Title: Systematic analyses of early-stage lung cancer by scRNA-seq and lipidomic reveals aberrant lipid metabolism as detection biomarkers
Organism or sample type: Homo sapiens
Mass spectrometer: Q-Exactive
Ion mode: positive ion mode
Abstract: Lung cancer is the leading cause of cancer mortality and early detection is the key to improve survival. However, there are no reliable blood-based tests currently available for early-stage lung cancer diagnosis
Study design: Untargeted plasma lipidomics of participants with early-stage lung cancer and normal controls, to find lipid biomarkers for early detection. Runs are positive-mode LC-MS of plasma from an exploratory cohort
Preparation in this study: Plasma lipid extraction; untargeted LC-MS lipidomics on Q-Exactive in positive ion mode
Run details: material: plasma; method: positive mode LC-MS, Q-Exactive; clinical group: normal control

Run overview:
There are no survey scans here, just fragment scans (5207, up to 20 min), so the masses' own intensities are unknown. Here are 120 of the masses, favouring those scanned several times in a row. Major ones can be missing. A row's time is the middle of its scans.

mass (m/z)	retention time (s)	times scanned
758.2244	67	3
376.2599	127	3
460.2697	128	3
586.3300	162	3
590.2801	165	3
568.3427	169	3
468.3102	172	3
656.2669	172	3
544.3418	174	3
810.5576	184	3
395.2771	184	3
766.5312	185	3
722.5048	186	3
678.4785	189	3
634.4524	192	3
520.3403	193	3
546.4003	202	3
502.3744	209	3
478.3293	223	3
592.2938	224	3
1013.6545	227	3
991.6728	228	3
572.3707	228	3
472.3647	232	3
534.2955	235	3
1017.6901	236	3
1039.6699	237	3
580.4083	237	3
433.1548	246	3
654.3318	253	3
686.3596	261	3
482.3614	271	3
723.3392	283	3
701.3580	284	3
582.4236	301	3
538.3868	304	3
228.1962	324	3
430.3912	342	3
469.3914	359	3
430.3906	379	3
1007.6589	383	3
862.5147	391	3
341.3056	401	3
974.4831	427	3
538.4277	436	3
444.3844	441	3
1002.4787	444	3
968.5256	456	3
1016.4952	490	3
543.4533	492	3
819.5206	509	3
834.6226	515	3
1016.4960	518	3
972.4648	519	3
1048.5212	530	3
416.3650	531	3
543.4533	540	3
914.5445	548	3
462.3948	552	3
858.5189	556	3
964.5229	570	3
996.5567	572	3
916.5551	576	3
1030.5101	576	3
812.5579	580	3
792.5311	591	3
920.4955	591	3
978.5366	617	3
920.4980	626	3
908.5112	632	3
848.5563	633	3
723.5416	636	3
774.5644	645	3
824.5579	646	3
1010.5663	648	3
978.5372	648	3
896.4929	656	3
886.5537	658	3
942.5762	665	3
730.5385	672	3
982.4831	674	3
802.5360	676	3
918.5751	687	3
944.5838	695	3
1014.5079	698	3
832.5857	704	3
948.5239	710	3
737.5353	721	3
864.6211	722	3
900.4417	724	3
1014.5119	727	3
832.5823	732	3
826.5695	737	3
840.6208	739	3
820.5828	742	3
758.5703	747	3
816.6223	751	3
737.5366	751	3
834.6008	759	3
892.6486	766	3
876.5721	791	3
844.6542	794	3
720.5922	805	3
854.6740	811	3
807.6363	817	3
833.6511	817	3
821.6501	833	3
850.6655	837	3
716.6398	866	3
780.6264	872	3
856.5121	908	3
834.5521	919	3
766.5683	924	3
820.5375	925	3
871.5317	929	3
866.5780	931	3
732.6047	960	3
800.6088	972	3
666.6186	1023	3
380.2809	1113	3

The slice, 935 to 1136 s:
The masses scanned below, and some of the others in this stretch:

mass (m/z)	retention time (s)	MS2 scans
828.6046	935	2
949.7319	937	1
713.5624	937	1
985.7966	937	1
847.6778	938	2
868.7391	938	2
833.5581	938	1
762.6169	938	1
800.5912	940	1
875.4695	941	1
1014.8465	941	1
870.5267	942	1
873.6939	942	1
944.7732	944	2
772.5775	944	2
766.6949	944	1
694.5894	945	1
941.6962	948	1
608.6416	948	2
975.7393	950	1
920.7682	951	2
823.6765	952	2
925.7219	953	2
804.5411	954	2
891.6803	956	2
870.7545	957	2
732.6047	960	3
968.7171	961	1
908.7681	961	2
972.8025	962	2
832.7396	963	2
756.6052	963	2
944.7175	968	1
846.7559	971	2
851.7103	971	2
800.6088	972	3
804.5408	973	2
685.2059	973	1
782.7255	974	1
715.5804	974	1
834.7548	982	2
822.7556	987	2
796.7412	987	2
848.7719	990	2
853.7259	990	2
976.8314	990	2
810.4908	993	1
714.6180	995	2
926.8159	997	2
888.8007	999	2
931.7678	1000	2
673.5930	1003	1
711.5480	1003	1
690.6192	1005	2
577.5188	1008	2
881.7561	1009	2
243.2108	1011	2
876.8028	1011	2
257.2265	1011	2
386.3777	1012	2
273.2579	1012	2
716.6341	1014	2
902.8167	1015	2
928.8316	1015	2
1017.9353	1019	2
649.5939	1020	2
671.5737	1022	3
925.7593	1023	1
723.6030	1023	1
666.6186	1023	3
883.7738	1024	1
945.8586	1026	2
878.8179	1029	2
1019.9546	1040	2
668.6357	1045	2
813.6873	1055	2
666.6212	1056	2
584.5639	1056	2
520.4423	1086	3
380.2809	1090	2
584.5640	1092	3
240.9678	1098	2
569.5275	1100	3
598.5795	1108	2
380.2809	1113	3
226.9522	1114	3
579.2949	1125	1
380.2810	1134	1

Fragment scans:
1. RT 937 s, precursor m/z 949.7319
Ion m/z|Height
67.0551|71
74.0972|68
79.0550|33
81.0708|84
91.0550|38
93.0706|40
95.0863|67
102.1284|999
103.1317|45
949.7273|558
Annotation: Best ion formula, uncertain: C61H98NaO6+. This scan alone may not settle the call. Some main peaks are unassigned, so the spectrum may be mixed.

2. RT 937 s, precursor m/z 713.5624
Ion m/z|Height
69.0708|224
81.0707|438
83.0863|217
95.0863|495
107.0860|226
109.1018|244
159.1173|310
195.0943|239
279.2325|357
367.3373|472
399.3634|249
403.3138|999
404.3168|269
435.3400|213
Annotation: Low-mass fragments fit 109.1018 C8H13+, 107.0860 C8H11+, 95.0863 C7H11+, 83.0863 C6H11+, 81.0707 C6H9+, 69.0708 C5H9+. Formula candidates: C40H78N2O6P+ 0.08. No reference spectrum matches.

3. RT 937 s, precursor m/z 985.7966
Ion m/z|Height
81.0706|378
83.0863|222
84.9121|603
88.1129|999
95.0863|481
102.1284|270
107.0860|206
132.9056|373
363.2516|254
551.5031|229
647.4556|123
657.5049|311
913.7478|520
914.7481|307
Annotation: Best ion formula, uncertain: C63H105N2O6+. Another ion of the same compound would help confirm this. Confidence 0.77.
Assigned peaks: 81.0706 C6H9+ | 83.0863 C6H11+ | 88.1129 C5H14N+ | 95.0863 C7H11+ | 102.1284 C6H16N+ | 107.0860 C8H11+ | 363.2516 C17H35N2O6+ | 551.5031 C35H67O4+ | 657.5049 C43H65N2O3+ | 913.7478 C59H97N2O5+ (loss of C4H8O) | 914.7481 C63H96NO3+

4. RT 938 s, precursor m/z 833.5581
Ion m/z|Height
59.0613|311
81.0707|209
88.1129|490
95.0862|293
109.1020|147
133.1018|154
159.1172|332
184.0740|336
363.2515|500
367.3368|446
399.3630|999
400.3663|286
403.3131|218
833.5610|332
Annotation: Low-mass fragments fit 133.1018 C10H13+, 109.1020 C8H13+, 95.0862 C7H11+, 88.1129 C5H14N+, 81.0707 C6H9+, 59.0613 C2H7N2+. Formula: undetermined. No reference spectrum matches.

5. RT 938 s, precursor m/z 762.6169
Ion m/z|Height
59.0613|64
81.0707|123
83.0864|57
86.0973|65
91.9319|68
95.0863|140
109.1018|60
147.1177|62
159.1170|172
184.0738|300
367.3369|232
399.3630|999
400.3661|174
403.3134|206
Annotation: Low-mass fragments fit 147.1177 C11H15+, 109.1018 C8H13+, 95.0863 C7H11+, 86.0973 C5H12N+, 83.0864 C6H11+, 81.0707 C6H9+, 59.0613 C2H7N2+. Formula: undetermined. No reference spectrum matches.

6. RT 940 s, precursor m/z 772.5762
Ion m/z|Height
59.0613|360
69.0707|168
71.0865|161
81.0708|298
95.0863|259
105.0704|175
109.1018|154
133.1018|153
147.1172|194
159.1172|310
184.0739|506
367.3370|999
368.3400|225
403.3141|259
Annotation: Low-mass fragments fit 133.1018 C10H13+, 109.1018 C8H13+, 105.0704 C8H9+, 95.0863 C7H11+, 81.0708 C6H9+, 71.0865 C5H11+, 69.0707 C5H9+, 59.0613 C2H7N2+. Formula: undetermined. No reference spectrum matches.

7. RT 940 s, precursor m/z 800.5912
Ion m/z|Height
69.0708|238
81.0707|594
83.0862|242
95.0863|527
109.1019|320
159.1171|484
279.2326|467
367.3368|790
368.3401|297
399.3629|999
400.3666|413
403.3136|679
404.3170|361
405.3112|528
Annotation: Low-mass fragments fit 109.1019 C8H13+, 95.0863 C7H11+, 83.0862 C6H11+, 81.0707 C6H9+, 69.0708 C5H9+. Formula: undetermined. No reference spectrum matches.

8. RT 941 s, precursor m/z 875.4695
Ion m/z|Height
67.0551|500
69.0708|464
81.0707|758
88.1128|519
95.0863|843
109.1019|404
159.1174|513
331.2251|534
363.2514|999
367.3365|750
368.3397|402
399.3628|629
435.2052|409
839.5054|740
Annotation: Low-mass fragments fit 109.1019 C8H13+, 95.0863 C7H11+, 88.1128 C5H14N+, 81.0707 C6H9+, 69.0708 C5H9+, 67.0551 C5H7+. Formula: undetermined. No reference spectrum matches.

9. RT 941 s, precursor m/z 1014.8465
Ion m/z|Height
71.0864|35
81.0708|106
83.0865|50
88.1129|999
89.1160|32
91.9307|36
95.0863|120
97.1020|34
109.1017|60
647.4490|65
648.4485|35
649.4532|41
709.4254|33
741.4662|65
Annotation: Low-mass fragments fit 109.1017 C8H13+, 95.0863 C7H11+, 88.1129 C5H14N+, 81.0708 C6H9+. Formula: undetermined. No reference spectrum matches.

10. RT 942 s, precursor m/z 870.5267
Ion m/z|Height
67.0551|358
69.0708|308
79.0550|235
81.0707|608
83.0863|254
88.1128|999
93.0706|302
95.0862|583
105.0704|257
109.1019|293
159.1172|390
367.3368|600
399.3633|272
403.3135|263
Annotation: Low-mass fragments fit 109.1019 C8H13+, 105.0704 C8H9+, 95.0862 C7H11+, 93.0706 C7H9+, 88.1128 C5H14N+, 83.0863 C6H11+, 81.0707 C6H9+, 79.0550 C6H7+, 69.0708 C5H9+, 67.0551 C5H7+. Formula: undetermined. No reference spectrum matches.

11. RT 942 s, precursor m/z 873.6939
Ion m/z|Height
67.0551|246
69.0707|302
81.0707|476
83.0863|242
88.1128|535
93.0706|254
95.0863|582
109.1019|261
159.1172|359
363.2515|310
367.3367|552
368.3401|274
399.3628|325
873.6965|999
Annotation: Best ion formula, uncertain: C55H94NaO6+.
Assigned peaks: 67.0551 C5H7+ | 69.0707 C5H9+ | 81.0707 C6H9+ | 83.0863 C6H11+ | 93.0706 C7H9+ | 95.0863 C7H11+ | 109.1019 C8H13+ | 159.1172 C12H15+ | 363.2515 C20H36NaO4+ | 873.6965 C55H94NaO6+ precursor

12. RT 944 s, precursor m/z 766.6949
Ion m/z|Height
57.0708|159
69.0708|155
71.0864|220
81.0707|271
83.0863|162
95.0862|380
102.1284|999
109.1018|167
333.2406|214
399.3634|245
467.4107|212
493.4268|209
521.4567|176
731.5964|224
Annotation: Best ion formula, uncertain: C47H92NO6+. Confidence 0.89.
Assigned peaks: 57.0708 C4H9+ | 69.0708 C5H9+ | 71.0864 C5H11+ | 81.0707 C6H9+ | 83.0863 C6H11+ | 95.0862 C7H11+ | 109.1018 C8H13+ | 399.3634 C28H47O+ | 467.4107 C29H55O4+ | 493.4268 C31H57O4+ | 521.4567 C33H61O4+

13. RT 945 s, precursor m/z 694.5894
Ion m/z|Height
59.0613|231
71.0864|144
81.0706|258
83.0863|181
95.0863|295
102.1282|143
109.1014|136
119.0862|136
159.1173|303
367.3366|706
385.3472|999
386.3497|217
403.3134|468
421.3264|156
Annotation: Best ion formula, uncertain: C43H81ClNO3+. Confidence 0.80.
Assigned peaks: 71.0864 C5H11+ | 81.0706 C6H9+ | 83.0863 C6H11+ | 95.0863 C7H11+ | 109.1014 C8H13+ | 119.0862 C9H11+ | 159.1173 C12H15+ | 367.3366 C27H43+ | 421.3264 C27H46ClO+

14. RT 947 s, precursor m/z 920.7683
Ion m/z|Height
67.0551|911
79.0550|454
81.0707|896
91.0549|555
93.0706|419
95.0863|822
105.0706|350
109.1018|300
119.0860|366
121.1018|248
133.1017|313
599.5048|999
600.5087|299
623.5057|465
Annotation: [M+NH4]+ of TG 56:8, C59H98O6 (rule-based lipid annotation). Sum composition; the individual chains are not resolved.
Assigned peaks: 67.0551 C5H7+ | 79.0550 C6H7+ | 81.0707 C6H9+ | 91.0549 C7H7+ | 93.0706 C7H9+ | 95.0863 C7H11+ | 105.0706 C8H9+ | 109.1018 C8H13+ | 119.0860 C9H11+ | 121.1018 C9H13+ | 133.1017 C10H13+ | 599.5048 C39H67O4+ | 623.5057 C41H67O4+

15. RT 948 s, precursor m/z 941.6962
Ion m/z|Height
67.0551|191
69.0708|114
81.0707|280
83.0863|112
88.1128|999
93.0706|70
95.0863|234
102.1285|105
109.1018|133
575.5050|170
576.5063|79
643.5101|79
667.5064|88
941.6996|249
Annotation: Comes out with scan 14, and together they fit one molecule, C59H98O6, as [M+NH4]+ there and [M+K]+ here. So this ion is probably C59H98KO6+.
Assigned peaks: 67.0551 C5H7+ | 69.0708 C5H9+ | 81.0707 C6H9+ | 83.0863 C6H11+ | 93.0706 C7H9+ | 95.0863 C7H11+ | 109.1018 C8H13+ | 575.5050 C37H67O4+ | 667.5064 C41H72KO4+ | 941.6996 C59H98KO6+ precursor

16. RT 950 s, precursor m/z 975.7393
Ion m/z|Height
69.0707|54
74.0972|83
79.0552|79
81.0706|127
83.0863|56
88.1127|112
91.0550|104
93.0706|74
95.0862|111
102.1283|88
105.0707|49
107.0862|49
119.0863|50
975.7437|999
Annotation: Best ion formula, uncertain: C63H100NaO6+.
Assigned peaks: 69.0707 C5H9+ | 79.0552 C6H7+ | 81.0706 C6H9+ | 83.0863 C6H11+ | 91.0550 C7H7+ | 93.0706 C7H9+ | 95.0862 C7H11+ | 105.0707 C8H9+ | 107.0862 C8H11+ | 119.0863 C9H11+ | 975.7437 C63H100NaO6+ precursor

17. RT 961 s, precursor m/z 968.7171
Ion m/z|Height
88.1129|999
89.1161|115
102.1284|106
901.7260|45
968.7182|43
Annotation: Low-mass fragments fit 102.1284 C6H16N+, 88.1129 C5H14N+. Formula: undetermined. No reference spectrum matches.

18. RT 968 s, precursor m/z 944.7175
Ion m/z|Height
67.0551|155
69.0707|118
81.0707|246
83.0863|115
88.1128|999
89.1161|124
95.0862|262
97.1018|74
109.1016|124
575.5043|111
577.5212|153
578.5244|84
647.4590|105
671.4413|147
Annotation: Low-mass fragments fit 109.1016 C8H13+, 97.1018 C7H13+, 95.0862 C7H11+, 88.1128 C5H14N+, 83.0863 C6H11+, 81.0707 C6H9+, 69.0707 C5H9+, 67.0551 C5H7+. Formula: undetermined. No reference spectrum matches.

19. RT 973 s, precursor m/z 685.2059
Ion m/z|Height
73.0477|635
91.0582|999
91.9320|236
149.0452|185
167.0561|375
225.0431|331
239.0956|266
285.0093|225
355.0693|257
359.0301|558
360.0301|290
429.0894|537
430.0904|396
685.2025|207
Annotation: Likely siloxane background ion. Confidence 0.95.

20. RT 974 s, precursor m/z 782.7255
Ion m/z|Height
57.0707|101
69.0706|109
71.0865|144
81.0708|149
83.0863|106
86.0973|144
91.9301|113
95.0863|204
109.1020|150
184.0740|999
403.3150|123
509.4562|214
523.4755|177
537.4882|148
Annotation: Low-mass fragments fit 109.1020 C8H13+, 95.0863 C7H11+, 86.0973 C5H12N+, 83.0863 C6H11+, 81.0708 C6H9+, 71.0865 C5H11+, 69.0706 C5H9+, 57.0707 C4H9+. Formula: undetermined. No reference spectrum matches.

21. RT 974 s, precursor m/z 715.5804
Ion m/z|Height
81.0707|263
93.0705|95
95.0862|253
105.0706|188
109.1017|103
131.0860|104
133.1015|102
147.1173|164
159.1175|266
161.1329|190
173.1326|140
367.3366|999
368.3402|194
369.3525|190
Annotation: Low-mass fragments fit 159.1175 C12H15+, 109.1017 C8H13+, 105.0706 C8H9+, 95.0862 C7H11+, 93.0705 C7H9+, 81.0707 C6H9+. Formula: undetermined. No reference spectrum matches.

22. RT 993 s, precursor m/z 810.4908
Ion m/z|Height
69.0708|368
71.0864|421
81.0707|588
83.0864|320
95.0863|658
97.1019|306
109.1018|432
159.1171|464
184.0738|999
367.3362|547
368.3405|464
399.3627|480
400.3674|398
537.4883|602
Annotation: Low-mass fragments fit 109.1018 C8H13+, 97.1019 C7H13+, 95.0863 C7H11+, 83.0864 C6H11+, 81.0707 C6H9+, 71.0864 C5H11+, 69.0708 C5H9+. Formula: undetermined. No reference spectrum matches.

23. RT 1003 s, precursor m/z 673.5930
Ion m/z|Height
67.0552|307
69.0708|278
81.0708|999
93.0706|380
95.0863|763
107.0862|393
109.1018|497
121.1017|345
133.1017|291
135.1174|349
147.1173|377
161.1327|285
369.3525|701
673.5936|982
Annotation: Likely the lipid CE 20:4 (C47H76O2, [M+H]+). Confidence 0.84.
Assigned peaks: 67.0552 C5H7+ | 69.0708 C5H9+ | 81.0708 C6H9+ | 93.0706 C7H9+ | 95.0863 C7H11+ | 107.0862 C8H11+ | 109.1018 C8H13+ | 121.1017 C9H13+ | 133.1017 C10H13+ | 135.1174 C10H15+ | 147.1173 C11H15+ | 161.1327 C12H17+ | 369.3525 C27H45+ | 673.5936 C47H77O2+ precursor

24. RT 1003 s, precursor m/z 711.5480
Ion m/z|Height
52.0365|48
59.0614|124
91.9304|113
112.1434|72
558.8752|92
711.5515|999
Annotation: Appears at about the same time as scan 23, and together they fit one molecule, C47H76O2, as [M+H]+ there and [M+K]+ here. That would make the ion C47H76KO2+.

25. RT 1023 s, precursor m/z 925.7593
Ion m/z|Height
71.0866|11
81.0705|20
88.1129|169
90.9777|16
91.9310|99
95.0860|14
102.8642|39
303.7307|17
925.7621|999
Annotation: Composition C57H106KO6+; not identified further. Another ion of the same compound would help confirm this.

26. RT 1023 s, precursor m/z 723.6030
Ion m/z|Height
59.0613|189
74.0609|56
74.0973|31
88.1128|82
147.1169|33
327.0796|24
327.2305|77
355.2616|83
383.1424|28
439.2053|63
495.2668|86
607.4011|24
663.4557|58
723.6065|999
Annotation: Best ion formula, uncertain: C49H80NaO2+.

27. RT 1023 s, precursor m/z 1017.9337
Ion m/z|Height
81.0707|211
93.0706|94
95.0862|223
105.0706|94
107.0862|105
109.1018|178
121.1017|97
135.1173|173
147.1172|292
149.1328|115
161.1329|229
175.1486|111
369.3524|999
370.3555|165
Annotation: Low-mass fragments fit 135.1173 C10H15+, 121.1017 C9H13+, 109.1018 C8H13+, 107.0862 C8H11+, 105.0706 C8H9+, 95.0862 C7H11+, 93.0706 C7H9+, 81.0707 C6H9+. Formula: undetermined. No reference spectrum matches.

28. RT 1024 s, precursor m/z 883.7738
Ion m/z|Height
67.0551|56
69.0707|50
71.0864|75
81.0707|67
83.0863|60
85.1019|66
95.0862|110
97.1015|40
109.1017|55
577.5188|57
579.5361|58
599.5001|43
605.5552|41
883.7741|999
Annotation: C55H104NaO6+; most likely C55H104O6 as [M+Na]+. No structure assigned. Confidence 0.87.
Assigned peaks: 67.0551 C5H7+ | 69.0707 C5H9+ | 71.0864 C5H11+ | 81.0707 C6H9+ | 83.0863 C6H11+ | 85.1019 C6H13+ | 95.0862 C7H11+ | 97.1015 C7H13+ | 109.1017 C8H13+ | 599.5001 C37H68NaO4+ | 883.7741 C55H104NaO6+ precursor

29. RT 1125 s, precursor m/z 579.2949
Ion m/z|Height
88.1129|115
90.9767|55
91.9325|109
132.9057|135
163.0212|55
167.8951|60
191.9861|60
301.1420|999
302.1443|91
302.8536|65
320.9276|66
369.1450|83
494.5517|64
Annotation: Best ion formula, uncertain: C32H44NaO8+. This scan alone may not settle the call. Confidence 0.75.
Assigned peaks: 163.0212 C3H8NaO6+ | 301.1420 C16H22NaO4+

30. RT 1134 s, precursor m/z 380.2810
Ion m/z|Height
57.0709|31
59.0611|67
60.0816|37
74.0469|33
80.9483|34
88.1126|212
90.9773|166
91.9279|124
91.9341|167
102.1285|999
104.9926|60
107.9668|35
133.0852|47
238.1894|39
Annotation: Low-mass fragments fit 102.1285 C6H16N+, 88.1126 C5H14N+, 59.0611 C2H7N2+. Formula: undetermined. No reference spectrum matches.

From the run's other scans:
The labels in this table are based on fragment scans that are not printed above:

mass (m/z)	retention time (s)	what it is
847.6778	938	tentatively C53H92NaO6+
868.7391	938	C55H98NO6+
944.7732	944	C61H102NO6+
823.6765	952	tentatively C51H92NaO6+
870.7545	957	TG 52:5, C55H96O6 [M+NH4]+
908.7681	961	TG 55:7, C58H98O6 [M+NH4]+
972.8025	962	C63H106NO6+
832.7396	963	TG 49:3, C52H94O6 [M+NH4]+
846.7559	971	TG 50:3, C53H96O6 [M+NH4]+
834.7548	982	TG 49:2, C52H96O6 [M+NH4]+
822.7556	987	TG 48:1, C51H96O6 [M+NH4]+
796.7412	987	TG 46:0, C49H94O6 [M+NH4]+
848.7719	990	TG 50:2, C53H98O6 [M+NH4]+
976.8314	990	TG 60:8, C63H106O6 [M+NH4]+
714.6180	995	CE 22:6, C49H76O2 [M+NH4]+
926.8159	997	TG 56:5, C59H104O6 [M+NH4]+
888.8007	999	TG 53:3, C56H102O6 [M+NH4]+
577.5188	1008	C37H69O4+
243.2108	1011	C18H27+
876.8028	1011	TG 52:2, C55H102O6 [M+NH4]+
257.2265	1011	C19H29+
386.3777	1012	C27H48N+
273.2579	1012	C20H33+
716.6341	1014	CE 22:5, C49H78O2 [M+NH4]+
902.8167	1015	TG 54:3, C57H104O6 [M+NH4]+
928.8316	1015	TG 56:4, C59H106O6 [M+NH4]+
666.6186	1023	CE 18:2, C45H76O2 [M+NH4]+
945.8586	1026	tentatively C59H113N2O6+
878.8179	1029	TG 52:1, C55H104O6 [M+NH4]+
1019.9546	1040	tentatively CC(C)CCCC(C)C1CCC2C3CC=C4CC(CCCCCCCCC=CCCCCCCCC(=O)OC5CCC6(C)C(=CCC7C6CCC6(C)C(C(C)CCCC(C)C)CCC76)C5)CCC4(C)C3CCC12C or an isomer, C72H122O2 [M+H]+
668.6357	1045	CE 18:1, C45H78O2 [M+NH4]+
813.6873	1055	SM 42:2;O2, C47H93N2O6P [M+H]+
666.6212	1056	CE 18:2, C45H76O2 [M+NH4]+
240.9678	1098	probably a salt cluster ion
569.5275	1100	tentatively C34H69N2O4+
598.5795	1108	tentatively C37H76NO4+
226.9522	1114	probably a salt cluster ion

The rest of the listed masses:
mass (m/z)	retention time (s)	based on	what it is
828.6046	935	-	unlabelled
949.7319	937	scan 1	tentatively C61H98NaO6+ (the spectrum may be mixed)
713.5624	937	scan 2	unlabelled
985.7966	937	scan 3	tentatively C63H105N2O6+
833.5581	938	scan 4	unlabelled
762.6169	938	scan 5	unlabelled
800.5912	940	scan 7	unlabelled
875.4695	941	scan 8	unlabelled
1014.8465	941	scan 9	unlabelled
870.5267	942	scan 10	unlabelled
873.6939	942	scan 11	tentatively C55H94NaO6+
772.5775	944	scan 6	unlabelled
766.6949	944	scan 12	tentatively C47H92NO6+
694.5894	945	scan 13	tentatively C43H81ClNO3+
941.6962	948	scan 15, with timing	probably [M+K]+ of the molecule that gives 920.7682 (TG 56:8)
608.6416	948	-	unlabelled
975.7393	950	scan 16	tentatively C63H100NaO6+
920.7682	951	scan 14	TG 56:8, C59H98O6 [M+NH4]+
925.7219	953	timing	probably [M+Na]+ of the molecule that gives 920.7682 (TG 56:8)
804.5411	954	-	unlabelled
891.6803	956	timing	probably [M+K]+ of the molecule that gives 870.7545 (TG 52:5)
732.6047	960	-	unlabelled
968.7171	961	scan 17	unlabelled
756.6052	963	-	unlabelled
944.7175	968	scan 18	unlabelled
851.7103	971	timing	probably [M+Na]+ of the molecule that gives 846.7559 (TG 50:3)
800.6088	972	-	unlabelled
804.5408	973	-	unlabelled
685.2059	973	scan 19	probably a siloxane background ion
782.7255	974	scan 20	unlabelled
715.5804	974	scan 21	unlabelled
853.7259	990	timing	probably [M+Na]+ of the molecule that gives 848.7719 (TG 50:2)
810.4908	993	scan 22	unlabelled
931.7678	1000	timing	probably [M+Na]+ of the molecule that gives 926.8159 (TG 56:5)
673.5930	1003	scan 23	likely CE 20:4, C47H76O2 [M+H]+
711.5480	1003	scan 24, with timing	probably [M+K]+ of the molecule that gives 673.5930 (likely CE 20:4)
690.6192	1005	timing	probably [M+NH4]+ of the molecule that gives 673.5930 (likely CE 20:4)
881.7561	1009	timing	probably [M+Na]+ of the molecule that gives 876.8028 (TG 52:2)
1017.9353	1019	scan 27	unlabelled
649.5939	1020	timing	probably [M+H]+ of the molecule that gives 666.6186 (CE 18:2)
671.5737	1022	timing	probably [M+Na]+ of the molecule that gives 666.6186 (CE 18:2)
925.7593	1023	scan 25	probably C57H106KO6+
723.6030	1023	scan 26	tentatively C49H80NaO2+
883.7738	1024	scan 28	probably C55H104O6 [M+Na]+
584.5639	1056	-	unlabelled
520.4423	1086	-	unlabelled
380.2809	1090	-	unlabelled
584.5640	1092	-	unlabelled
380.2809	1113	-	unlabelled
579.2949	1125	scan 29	tentatively C32H44NaO8+
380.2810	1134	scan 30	unlabelled

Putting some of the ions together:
- At 951 s, 3 masses probably come from one molecule, TG 56:8 (C59H98O6): 920.7682 [M+NH4]+, 925.7219 [M+Na]+ and 941.6962 [M+K]+.
- At 957 s, 2 masses probably come from one molecule, TG 52:5 (C55H96O6): 870.7545 [M+NH4]+ and 891.6803 [M+K]+.
- At 971 s, 2 masses probably come from one molecule, TG 50:3 (C53H96O6): 846.7559 [M+NH4]+ and 851.7103 [M+Na]+.
- At 990 s, 2 masses probably come from one molecule, TG 50:2 (C53H98O6): 848.7719 [M+NH4]+ and 853.7259 [M+Na]+.
- At 997 s, 2 masses probably come from one molecule, TG 56:5 (C59H104O6): 926.8159 [M+NH4]+ and 931.7678 [M+Na]+.
- At 1003 s, 3 masses probably come from one molecule, likely CE 20:4 (C47H76O2): 673.5930 [M+H]+, 690.6192 [M+NH4]+ and 711.5480 [M+K]+.
- At 1011 s, 2 masses probably come from one molecule, TG 52:2 (C55H102O6): 876.8028 [M+NH4]+ and 881.7561 [M+Na]+.
- At 1023 s, 3 masses probably come from one molecule, CE 18:2 (C45H76O2): 666.6186 [M+NH4]+, 649.5939 [M+H]+ and 671.5737 [M+Na]+.